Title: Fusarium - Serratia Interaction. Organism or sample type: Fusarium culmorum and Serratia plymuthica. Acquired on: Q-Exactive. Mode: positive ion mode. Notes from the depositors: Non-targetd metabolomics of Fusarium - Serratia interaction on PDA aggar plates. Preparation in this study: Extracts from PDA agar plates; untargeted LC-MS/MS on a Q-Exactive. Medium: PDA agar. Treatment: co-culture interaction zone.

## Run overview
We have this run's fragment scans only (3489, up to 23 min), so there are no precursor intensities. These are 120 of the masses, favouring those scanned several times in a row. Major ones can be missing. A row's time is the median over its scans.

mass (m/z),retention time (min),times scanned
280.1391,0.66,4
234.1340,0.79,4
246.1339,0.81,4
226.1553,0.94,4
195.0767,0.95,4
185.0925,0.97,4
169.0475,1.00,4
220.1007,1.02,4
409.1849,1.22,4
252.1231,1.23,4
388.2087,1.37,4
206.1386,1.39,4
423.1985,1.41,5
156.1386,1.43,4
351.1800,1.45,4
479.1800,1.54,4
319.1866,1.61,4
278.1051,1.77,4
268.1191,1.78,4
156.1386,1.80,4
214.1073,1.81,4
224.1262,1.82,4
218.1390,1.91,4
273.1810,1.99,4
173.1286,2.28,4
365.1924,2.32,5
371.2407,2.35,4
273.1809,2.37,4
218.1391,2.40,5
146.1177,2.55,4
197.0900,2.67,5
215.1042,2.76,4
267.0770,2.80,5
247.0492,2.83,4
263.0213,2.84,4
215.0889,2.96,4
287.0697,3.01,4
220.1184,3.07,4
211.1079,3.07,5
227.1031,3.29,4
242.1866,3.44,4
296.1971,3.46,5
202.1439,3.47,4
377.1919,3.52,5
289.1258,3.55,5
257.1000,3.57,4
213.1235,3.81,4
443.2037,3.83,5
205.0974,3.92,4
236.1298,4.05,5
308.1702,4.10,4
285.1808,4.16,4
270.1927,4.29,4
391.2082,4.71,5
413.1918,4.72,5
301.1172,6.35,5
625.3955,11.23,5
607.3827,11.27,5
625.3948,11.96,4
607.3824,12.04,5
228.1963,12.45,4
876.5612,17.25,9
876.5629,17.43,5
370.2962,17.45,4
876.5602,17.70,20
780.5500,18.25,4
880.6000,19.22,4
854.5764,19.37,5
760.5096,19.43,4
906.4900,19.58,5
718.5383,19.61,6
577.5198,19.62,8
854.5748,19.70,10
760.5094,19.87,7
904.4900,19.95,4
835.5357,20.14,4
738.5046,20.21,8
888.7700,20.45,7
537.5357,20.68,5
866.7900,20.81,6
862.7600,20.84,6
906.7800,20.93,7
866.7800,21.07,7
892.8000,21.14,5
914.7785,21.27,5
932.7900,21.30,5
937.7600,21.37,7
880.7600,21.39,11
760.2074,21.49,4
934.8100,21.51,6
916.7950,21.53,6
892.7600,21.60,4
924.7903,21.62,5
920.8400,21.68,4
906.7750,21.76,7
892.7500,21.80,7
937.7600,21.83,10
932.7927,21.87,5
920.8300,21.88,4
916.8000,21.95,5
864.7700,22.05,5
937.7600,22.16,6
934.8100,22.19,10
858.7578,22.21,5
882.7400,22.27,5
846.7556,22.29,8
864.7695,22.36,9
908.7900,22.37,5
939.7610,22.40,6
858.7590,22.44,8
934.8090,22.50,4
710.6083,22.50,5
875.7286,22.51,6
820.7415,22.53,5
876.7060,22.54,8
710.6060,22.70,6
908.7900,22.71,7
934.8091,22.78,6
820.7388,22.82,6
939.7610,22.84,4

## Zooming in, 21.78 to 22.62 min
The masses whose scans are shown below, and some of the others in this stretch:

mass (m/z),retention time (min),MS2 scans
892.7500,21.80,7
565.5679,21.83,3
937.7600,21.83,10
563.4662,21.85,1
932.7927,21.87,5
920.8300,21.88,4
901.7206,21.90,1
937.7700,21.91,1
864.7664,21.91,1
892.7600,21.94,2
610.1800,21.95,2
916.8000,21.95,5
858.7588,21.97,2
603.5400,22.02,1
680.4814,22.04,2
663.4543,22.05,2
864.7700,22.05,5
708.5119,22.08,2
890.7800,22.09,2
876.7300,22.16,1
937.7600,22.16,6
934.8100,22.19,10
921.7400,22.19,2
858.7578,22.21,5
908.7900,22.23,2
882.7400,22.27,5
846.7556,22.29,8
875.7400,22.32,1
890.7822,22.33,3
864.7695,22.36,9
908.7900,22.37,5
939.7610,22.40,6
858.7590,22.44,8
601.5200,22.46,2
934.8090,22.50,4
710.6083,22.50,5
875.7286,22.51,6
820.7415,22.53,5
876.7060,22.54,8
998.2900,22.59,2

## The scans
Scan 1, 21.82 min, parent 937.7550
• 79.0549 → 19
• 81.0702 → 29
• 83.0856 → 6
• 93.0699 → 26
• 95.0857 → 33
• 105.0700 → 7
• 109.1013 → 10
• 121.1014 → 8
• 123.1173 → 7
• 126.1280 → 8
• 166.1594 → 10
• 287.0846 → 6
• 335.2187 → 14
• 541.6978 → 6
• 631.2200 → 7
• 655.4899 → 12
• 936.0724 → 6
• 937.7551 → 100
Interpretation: Ion formula probably C57H102NaO8+.
Assigned peaks: 937.7551: precursor | 335.2187: C18H32NaO4+ | 123.1173: C9H15+ | 121.1014: C9H13+ | 109.1013: C8H13+ | 105.0700: C8H9+ | 95.0857: C7H11+ | 93.0699: C7H9+ | 83.0856: C6H11+ | 81.0702: C6H9+ | 79.0549: C6H7+

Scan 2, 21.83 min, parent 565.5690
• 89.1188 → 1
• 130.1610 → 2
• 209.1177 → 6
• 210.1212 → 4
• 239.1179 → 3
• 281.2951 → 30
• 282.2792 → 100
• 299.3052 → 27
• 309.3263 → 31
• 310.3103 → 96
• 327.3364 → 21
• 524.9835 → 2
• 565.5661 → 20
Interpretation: Tentatively N-[2-(hexadecanoylamino)ethyl]octadecanamide, CCCCCCCCCCCCCCCCCC(=O)NCCNC(=O)CCCCCCCCCCCCCCC or a related isomer (C36H72N2O2, [M+H]+). Confidence 0.52.
Chance of each structure for C36H72N2O2 [M+H]+: N-[2-(hexadecanoylamino)ethyl]octadecanamide, CCCCCCCCCCCCCCCCCC(=O)NCCNC(=O)CCCCCCCCCCCCCCC 0.43 | other 0.57
Assigned peaks: 565.5661: precursor | 327.3364: C20H43N2O+ | 310.3103: C20H40NO+ | 309.3263: C20H41N2+ | 299.3052: C18H39N2O+ | 282.2792: C18H36NO+ | 281.2951: C18H37N2+

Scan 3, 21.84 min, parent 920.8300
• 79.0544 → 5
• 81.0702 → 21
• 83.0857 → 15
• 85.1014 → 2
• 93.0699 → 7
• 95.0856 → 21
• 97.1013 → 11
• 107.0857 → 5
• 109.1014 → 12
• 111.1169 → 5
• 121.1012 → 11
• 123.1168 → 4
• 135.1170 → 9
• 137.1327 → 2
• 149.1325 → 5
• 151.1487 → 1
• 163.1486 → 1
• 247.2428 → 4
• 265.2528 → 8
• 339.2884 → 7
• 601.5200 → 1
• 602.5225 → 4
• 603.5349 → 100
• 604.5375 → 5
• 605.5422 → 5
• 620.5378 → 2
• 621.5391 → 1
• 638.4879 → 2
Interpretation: C57H110NO7+; most likely C57H106O7 as [M+NH4]+. No structure assigned. A better scan would help confirm this. Confidence 0.74.
Assigned peaks: 603.5349: C39H71O4+ | 339.2884: C21H39O3+ | 265.2528: C18H33O+ | 149.1325: C11H17+ | 135.1170: C10H15+ | 123.1168: C9H15+ | 121.1012: C9H13+ | 111.1169: C8H15+ | 109.1014: C8H13+ | 107.0857: C8H11+ | 97.1013: C7H13+ | 95.0856: C7H11+ | 93.0699: C7H9+ | 83.0857: C6H11+ | 81.0702: C6H9+ | 79.0544: C6H7+

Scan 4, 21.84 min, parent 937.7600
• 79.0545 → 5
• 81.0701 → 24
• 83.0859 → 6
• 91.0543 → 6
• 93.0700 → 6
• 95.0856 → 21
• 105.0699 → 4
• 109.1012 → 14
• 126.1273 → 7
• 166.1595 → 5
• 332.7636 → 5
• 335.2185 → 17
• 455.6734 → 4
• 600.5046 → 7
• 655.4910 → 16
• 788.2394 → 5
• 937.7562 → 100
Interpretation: Small ions: 166.1595 C11H20N+, 126.1273 C8H16N+, 109.1012 C8H13+, 105.0699 C8H9+, 95.0856 C7H11+, 93.0700 C7H9+, 91.0543 C7H7+, 83.0859 C6H11+, 81.0701 C6H9+, 79.0545 C6H7+.

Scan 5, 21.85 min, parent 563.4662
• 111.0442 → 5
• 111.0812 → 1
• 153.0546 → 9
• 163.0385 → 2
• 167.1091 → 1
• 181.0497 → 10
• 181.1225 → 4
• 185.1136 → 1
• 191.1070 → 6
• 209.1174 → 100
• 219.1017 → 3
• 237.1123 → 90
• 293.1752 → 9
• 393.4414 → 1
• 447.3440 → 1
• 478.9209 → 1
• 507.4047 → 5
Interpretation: C35H63O5+; most likely C35H62O5 as [M+H]+. No structure assigned. Confidence 0.97.
Assigned peaks: 507.4047: C31H55O5+ (C4H8 lost) | 293.1752: C17H25O4+ | 237.1123: C13H17O4+ | 209.1174: C12H17O3+ | 191.1070: C12H15O2+ | 181.1225: C11H17O2+ | 181.0497: C9H9O4+ | 153.0546: C8H9O3+ | 111.0442: C6H7O2+

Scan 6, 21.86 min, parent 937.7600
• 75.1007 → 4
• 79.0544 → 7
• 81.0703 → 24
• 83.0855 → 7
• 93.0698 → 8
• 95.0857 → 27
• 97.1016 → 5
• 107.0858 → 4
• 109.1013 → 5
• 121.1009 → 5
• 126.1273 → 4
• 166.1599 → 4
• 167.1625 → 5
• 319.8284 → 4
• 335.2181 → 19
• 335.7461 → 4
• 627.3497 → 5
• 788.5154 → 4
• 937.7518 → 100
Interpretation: Small ions: 166.1599 C11H20N+, 126.1273 C8H16N+, 121.1009 C9H13+, 109.1013 C8H13+, 107.0858 C8H11+, 97.1016 C7H13+, 95.0857 C7H11+, 93.0698 C7H9+, 83.0855 C6H11+, 81.0703 C6H9+, 79.0544 C6H7+.

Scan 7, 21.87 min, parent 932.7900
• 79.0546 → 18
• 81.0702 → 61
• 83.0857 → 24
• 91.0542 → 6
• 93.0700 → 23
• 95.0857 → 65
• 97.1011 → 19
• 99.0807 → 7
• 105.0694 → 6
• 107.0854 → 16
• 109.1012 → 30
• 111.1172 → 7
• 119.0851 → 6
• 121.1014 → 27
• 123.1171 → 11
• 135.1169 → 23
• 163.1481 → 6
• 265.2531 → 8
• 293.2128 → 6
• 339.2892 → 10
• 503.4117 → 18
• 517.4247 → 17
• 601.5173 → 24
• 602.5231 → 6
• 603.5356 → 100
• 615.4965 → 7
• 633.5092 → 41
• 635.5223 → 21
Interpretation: Ion formula probably C57H106NO8+.
Assigned peaks: 635.5223: C39H71O6+ | 633.5092: C39H69O6+ | 615.4965: C39H67O5+ | 603.5356: C39H71O4+ | 601.5173: C39H69O4+ | 517.4247: C33H57O4+ | 503.4117: C32H55O4+ | 339.2892: C21H39O3+ | 293.2128: C18H29O3+ | 265.2531: C18H33O+ | 163.1481: C12H19+ | 135.1169: C10H15+ | 123.1171: C9H15+ | 121.1014: C9H13+ | 119.0851: C9H11+ | 111.1172: C8H15+ | 109.1012: C8H13+ | 107.0854: C8H11+ | 105.0694: C8H9+ | 99.0807: C6H11O+ | 97.1011: C7H13+ | 95.0857: C7H11+ | 93.0700: C7H9+ | 91.0542: C7H7+ | 83.0857: C6H11+ | 81.0702: C6H9+ | 79.0546: C6H7+

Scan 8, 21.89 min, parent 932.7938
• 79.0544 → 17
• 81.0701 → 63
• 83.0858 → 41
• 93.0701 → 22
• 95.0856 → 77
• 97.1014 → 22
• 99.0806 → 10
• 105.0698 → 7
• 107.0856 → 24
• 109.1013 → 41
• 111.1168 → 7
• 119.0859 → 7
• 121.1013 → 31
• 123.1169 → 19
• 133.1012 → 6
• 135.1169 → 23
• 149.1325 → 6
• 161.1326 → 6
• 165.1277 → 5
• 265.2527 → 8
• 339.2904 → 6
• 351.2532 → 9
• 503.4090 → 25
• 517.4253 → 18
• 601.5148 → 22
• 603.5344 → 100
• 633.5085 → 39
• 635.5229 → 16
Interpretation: Ion formula probably C57H106NO8+.
Assigned peaks: 635.5229: C39H71O6+ | 633.5085: C39H69O6+ | 603.5344: C39H71O4+ | 517.4253: C33H57O4+ | 503.4090: C32H55O4+ | 351.2532: C21H35O4+ | 339.2904: C21H39O3+ | 265.2527: C18H33O+ | 165.1277: C11H17O+ | 161.1326: C12H17+ | 149.1325: C11H17+ | 135.1169: C10H15+ | 133.1012: C10H13+ | 123.1169: C9H15+ | 121.1013: C9H13+ | 119.0859: C9H11+ | 111.1168: C8H15+ | 109.1013: C8H13+ | 107.0856: C8H11+ | 105.0698: C8H9+ | 99.0806: C6H11O+ | 97.1014: C7H13+ | 95.0856: C7H11+ | 93.0701: C7H9+ | 83.0858: C6H11+ | 81.0701: C6H9+ | 79.0544: C6H7+

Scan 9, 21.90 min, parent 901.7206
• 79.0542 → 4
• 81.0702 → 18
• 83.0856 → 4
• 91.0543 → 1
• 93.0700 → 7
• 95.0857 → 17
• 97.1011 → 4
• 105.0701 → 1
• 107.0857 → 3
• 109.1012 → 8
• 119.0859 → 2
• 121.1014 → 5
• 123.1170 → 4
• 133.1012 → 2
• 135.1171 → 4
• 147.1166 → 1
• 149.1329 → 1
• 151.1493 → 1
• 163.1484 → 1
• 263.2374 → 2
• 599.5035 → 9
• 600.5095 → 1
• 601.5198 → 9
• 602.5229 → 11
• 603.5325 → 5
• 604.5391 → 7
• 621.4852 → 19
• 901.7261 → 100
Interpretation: Ion formula probably C57H98NaO6+.
Assigned peaks: 901.7261: precursor | 263.2374: C18H31O+ | 163.1484: C12H19+ | 151.1493: C11H19+ | 149.1329: C11H17+ | 147.1166: C11H15+ | 135.1171: C10H15+ | 133.1012: C10H13+ | 123.1170: C9H15+ | 121.1014: C9H13+ | 119.0859: C9H11+ | 109.1012: C8H13+ | 107.0857: C8H11+ | 105.0701: C8H9+ | 97.1011: C7H13+ | 95.0857: C7H11+ | 93.0700: C7H9+ | 91.0543: C7H7+ | 83.0856: C6H11+ | 81.0702: C6H9+ | 79.0542: C6H7+

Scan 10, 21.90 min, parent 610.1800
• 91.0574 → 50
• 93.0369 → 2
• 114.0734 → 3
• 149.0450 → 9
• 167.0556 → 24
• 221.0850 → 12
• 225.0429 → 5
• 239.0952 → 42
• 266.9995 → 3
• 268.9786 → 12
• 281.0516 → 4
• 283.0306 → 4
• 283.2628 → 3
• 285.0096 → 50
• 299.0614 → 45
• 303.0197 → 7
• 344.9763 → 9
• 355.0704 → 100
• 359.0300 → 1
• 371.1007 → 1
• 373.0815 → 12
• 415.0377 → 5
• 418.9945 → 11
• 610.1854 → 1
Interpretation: Reads as siloxane background ion. Confidence 0.95.

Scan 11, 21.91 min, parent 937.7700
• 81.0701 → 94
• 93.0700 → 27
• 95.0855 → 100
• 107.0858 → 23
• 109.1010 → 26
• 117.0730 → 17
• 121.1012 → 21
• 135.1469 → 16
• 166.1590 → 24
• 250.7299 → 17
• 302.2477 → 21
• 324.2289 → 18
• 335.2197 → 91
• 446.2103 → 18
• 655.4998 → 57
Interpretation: Small ions: 166.1590 C11H20N+, 121.1012 C9H13+, 109.1010 C8H13+, 107.0858 C8H11+, 95.0855 C7H11+, 93.0700 C7H9+, 81.0701 C6H9+.

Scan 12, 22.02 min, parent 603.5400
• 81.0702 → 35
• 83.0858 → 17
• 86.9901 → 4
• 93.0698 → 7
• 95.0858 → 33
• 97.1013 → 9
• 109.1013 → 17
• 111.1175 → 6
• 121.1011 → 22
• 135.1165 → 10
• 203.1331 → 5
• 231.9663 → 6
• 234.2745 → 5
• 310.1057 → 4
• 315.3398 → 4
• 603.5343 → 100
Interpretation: C39H71O4+; most likely C39H72O5 as [M+H-H2O]+. No structure assigned. Confidence 0.82. Class: Glycerolipids.
Assigned peaks: 603.5343: precursor | 135.1165: C10H15+ | 121.1011: C9H13+ | 111.1175: C8H15+ | 109.1013: C8H13+ | 97.1013: C7H13+ | 95.0858: C7H11+ | 93.0698: C7H9+ | 83.0858: C6H11+ | 81.0702: C6H9+

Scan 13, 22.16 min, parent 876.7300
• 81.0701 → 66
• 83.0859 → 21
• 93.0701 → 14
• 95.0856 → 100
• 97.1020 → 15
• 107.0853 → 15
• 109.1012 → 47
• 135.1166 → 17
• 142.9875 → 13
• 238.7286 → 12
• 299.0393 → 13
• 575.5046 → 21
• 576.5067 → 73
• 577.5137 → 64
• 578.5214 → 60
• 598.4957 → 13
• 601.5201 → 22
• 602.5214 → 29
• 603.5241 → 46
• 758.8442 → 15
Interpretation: Ion formula probably C53H98NO8+. This spectrum alone may not be enough to confirm it. Confidence 0.60.
Assigned peaks: 601.5201: C39H69O4+ | 598.4957: C39H66O4+• | 575.5046: C37H67O4+ | 135.1166: C10H15+ | 109.1012: C8H13+ | 107.0853: C8H11+ | 97.1020: C7H13+ | 95.0856: C7H11+ | 93.0701: C7H9+ | 83.0859: C6H11+ | 81.0701: C6H9+

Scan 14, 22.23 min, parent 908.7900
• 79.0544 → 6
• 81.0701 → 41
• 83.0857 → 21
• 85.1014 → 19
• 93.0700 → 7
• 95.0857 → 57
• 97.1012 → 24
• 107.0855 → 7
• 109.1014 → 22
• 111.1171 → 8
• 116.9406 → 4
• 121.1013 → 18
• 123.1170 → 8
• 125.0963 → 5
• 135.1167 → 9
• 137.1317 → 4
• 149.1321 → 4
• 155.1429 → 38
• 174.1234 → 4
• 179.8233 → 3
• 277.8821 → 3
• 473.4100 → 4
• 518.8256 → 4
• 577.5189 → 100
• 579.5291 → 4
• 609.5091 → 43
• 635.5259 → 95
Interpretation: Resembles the [M+NH4]+ spectrum of TG 51:1 (m/z 864.8015); the precursor differs by +CO2. Ion C55H106NO8+, neutral C55H102O8. The link is tentative.
Assigned peaks: 635.5259: C39H71O6+ | 609.5091: C37H69O6+ | 577.5189: C37H69O4+ | 149.1321: C11H17+ | 137.1317: C10H17+ | 135.1167: C10H15+ | 123.1170: C9H15+ | 121.1013: C9H13+ | 111.1171: C8H15+ | 109.1014: C8H13+ | 97.1012: C7H13+ | 95.0857: C7H11+ | 85.1014: C6H13+ | 83.0857: C6H11+ | 81.0701: C6H9+

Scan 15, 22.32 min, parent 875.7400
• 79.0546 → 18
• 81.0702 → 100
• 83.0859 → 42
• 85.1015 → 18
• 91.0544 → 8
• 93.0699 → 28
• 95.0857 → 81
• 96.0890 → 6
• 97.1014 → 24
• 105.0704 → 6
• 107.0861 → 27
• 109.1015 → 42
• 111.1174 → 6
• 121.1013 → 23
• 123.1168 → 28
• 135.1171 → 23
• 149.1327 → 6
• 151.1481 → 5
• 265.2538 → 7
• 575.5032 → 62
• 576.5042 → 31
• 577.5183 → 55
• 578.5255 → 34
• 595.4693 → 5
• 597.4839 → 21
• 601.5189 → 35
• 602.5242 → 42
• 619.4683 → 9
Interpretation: Small ions: 149.1327 C11H17+, 135.1171 C10H15+, 123.1168 C9H15+, 121.1013 C9H13+, 111.1174 C8H15+, 109.1015 C8H13+, 107.0861 C8H11+, 105.0704 C8H9+, 97.1014 C7H13+, 95.0857 C7H11+, 93.0699 C7H9+, 91.0544 C7H7+, 85.1015 C6H13+, 83.0859 C6H11+, 81.0702 C6H9+, 79.0546 C6H7+.

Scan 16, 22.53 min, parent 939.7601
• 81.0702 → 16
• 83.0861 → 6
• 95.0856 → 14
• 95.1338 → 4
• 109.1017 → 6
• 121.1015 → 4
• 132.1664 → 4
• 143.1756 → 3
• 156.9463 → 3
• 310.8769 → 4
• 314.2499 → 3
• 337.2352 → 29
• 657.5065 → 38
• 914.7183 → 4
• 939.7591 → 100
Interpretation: Ion formula probably C57H104NaO8+.
Assigned peaks: 939.7591: precursor | 121.1015: C9H13+ | 109.1017: C8H13+ | 95.0856: C7H11+ | 83.0861: C6H11+ | 81.0702: C6H9+

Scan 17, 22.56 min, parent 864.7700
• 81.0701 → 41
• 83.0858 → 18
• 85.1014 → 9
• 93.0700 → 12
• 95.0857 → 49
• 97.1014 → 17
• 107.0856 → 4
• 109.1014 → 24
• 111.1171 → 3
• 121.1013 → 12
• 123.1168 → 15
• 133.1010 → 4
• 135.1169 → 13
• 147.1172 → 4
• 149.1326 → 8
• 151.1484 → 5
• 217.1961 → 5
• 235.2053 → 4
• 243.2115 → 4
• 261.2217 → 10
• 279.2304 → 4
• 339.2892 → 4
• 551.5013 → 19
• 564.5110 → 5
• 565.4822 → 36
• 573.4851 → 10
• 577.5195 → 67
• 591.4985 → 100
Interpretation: Ion formula probably C53H102NO7+.
Assigned peaks: 591.4985: C37H67O5+ | 577.5195: C37H69O4+ | 565.4822: C35H65O5+ | 551.5013: C35H67O4+ | 279.2304: C18H31O2+ | 261.2217: C18H29O+ | 217.1961: C16H25+ | 151.1484: C11H19+ | 149.1326: C11H17+ | 147.1172: C11H15+ | 135.1169: C10H15+ | 123.1168: C9H15+ | 121.1013: C9H13+ | 109.1014: C8H13+ | 107.0856: C8H11+ | 97.1014: C7H13+ | 95.0857: C7H11+ | 93.0700: C7H9+ | 85.1014: C6H13+ | 83.0858: C6H11+ | 81.0701: C6H9+

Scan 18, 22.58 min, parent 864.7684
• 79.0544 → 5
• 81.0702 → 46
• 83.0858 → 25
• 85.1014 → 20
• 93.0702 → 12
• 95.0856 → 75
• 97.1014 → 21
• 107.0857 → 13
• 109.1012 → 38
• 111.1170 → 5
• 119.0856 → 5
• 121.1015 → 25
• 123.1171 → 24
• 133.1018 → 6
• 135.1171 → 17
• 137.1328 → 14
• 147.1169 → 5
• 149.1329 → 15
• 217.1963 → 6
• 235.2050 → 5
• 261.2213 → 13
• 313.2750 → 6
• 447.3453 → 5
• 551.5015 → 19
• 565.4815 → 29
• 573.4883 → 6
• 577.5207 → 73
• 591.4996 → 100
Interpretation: Ion formula probably C53H102NO7+.
Assigned peaks: 591.4996: C37H67O5+ | 577.5207: C37H69O4+ | 565.4815: C35H65O5+ | 551.5015: C35H67O4+ | 447.3453: C28H47O4+ | 313.2750: C19H37O3+ | 261.2213: C18H29O+ | 235.2050: C16H27O+ | 217.1963: C16H25+ | 149.1329: C11H17+ | 147.1169: C11H15+ | 137.1328: C10H17+ | 135.1171: C10H15+ | 133.1018: C10H13+ | 123.1171: C9H15+ | 121.1015: C9H13+ | 119.0856: C9H11+ | 111.1170: C8H15+ | 109.1012: C8H13+ | 107.0857: C8H11+ | 97.1014: C7H13+ | 95.0856: C7H11+ | 93.0702: C7H9+ | 85.1014: C6H13+ | 83.0858: C6H11+ | 81.0702: C6H9+ | 79.0544: C6H7+

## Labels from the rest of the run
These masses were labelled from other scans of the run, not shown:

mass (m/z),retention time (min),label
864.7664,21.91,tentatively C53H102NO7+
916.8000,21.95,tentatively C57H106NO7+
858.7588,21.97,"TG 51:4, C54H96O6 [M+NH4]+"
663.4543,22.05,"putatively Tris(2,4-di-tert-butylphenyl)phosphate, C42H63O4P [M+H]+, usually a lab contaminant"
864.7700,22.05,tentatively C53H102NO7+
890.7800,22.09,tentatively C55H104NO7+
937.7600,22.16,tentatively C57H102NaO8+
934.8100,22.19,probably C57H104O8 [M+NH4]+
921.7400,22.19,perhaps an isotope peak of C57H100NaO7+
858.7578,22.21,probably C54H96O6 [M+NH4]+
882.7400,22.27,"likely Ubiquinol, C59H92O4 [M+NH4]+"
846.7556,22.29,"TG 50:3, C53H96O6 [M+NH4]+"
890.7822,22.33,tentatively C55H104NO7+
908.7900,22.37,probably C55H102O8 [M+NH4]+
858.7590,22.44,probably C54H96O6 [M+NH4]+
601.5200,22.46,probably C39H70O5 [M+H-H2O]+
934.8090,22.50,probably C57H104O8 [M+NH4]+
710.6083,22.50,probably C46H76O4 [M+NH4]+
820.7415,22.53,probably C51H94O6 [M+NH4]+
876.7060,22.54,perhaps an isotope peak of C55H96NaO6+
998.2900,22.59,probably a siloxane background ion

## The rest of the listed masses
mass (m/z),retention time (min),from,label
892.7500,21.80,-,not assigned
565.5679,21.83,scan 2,"tentatively N-[2-(hexadecanoylamino)ethyl]octadecanamide or an isomer, C36H72N2O2 [M+H]+, usually a lab contaminant"
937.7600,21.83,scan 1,tentatively C57H102NaO8+
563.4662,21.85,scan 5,probably C35H62O5 [M+H]+
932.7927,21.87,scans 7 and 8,tentatively C57H106NO8+
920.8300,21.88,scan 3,probably C57H106O7 [M+NH4]+
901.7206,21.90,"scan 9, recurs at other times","tentatively C57H98NaO6+ (perhaps background, or a peak's tail)"
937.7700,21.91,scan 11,not assigned
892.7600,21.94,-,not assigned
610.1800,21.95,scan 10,probably a siloxane background ion
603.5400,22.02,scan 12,probably C39H72O5 [M+H-H2O]+
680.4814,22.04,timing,"probably [M+NH4]+ of the molecule that gives 663.4543 (putatively Tris(2,4-di-tert-butylphenyl)phosphate), usually a lab contaminant"
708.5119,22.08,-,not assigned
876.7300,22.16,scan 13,tentatively C53H98NO8+
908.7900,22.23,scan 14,probably C55H102O8 [M+NH4]+
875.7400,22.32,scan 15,not assigned
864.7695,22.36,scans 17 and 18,tentatively C53H102NO7+
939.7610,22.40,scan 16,tentatively C57H104NaO8+
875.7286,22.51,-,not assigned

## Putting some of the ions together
- At 22.05 min, 2 masses probably come from one molecule, putatively Tris(2,4-di-tert-butylphenyl)phosphate (C42H63O4P), usually a lab contaminant: 663.4543 [M+H]+ and 680.4814 [M+NH4]+.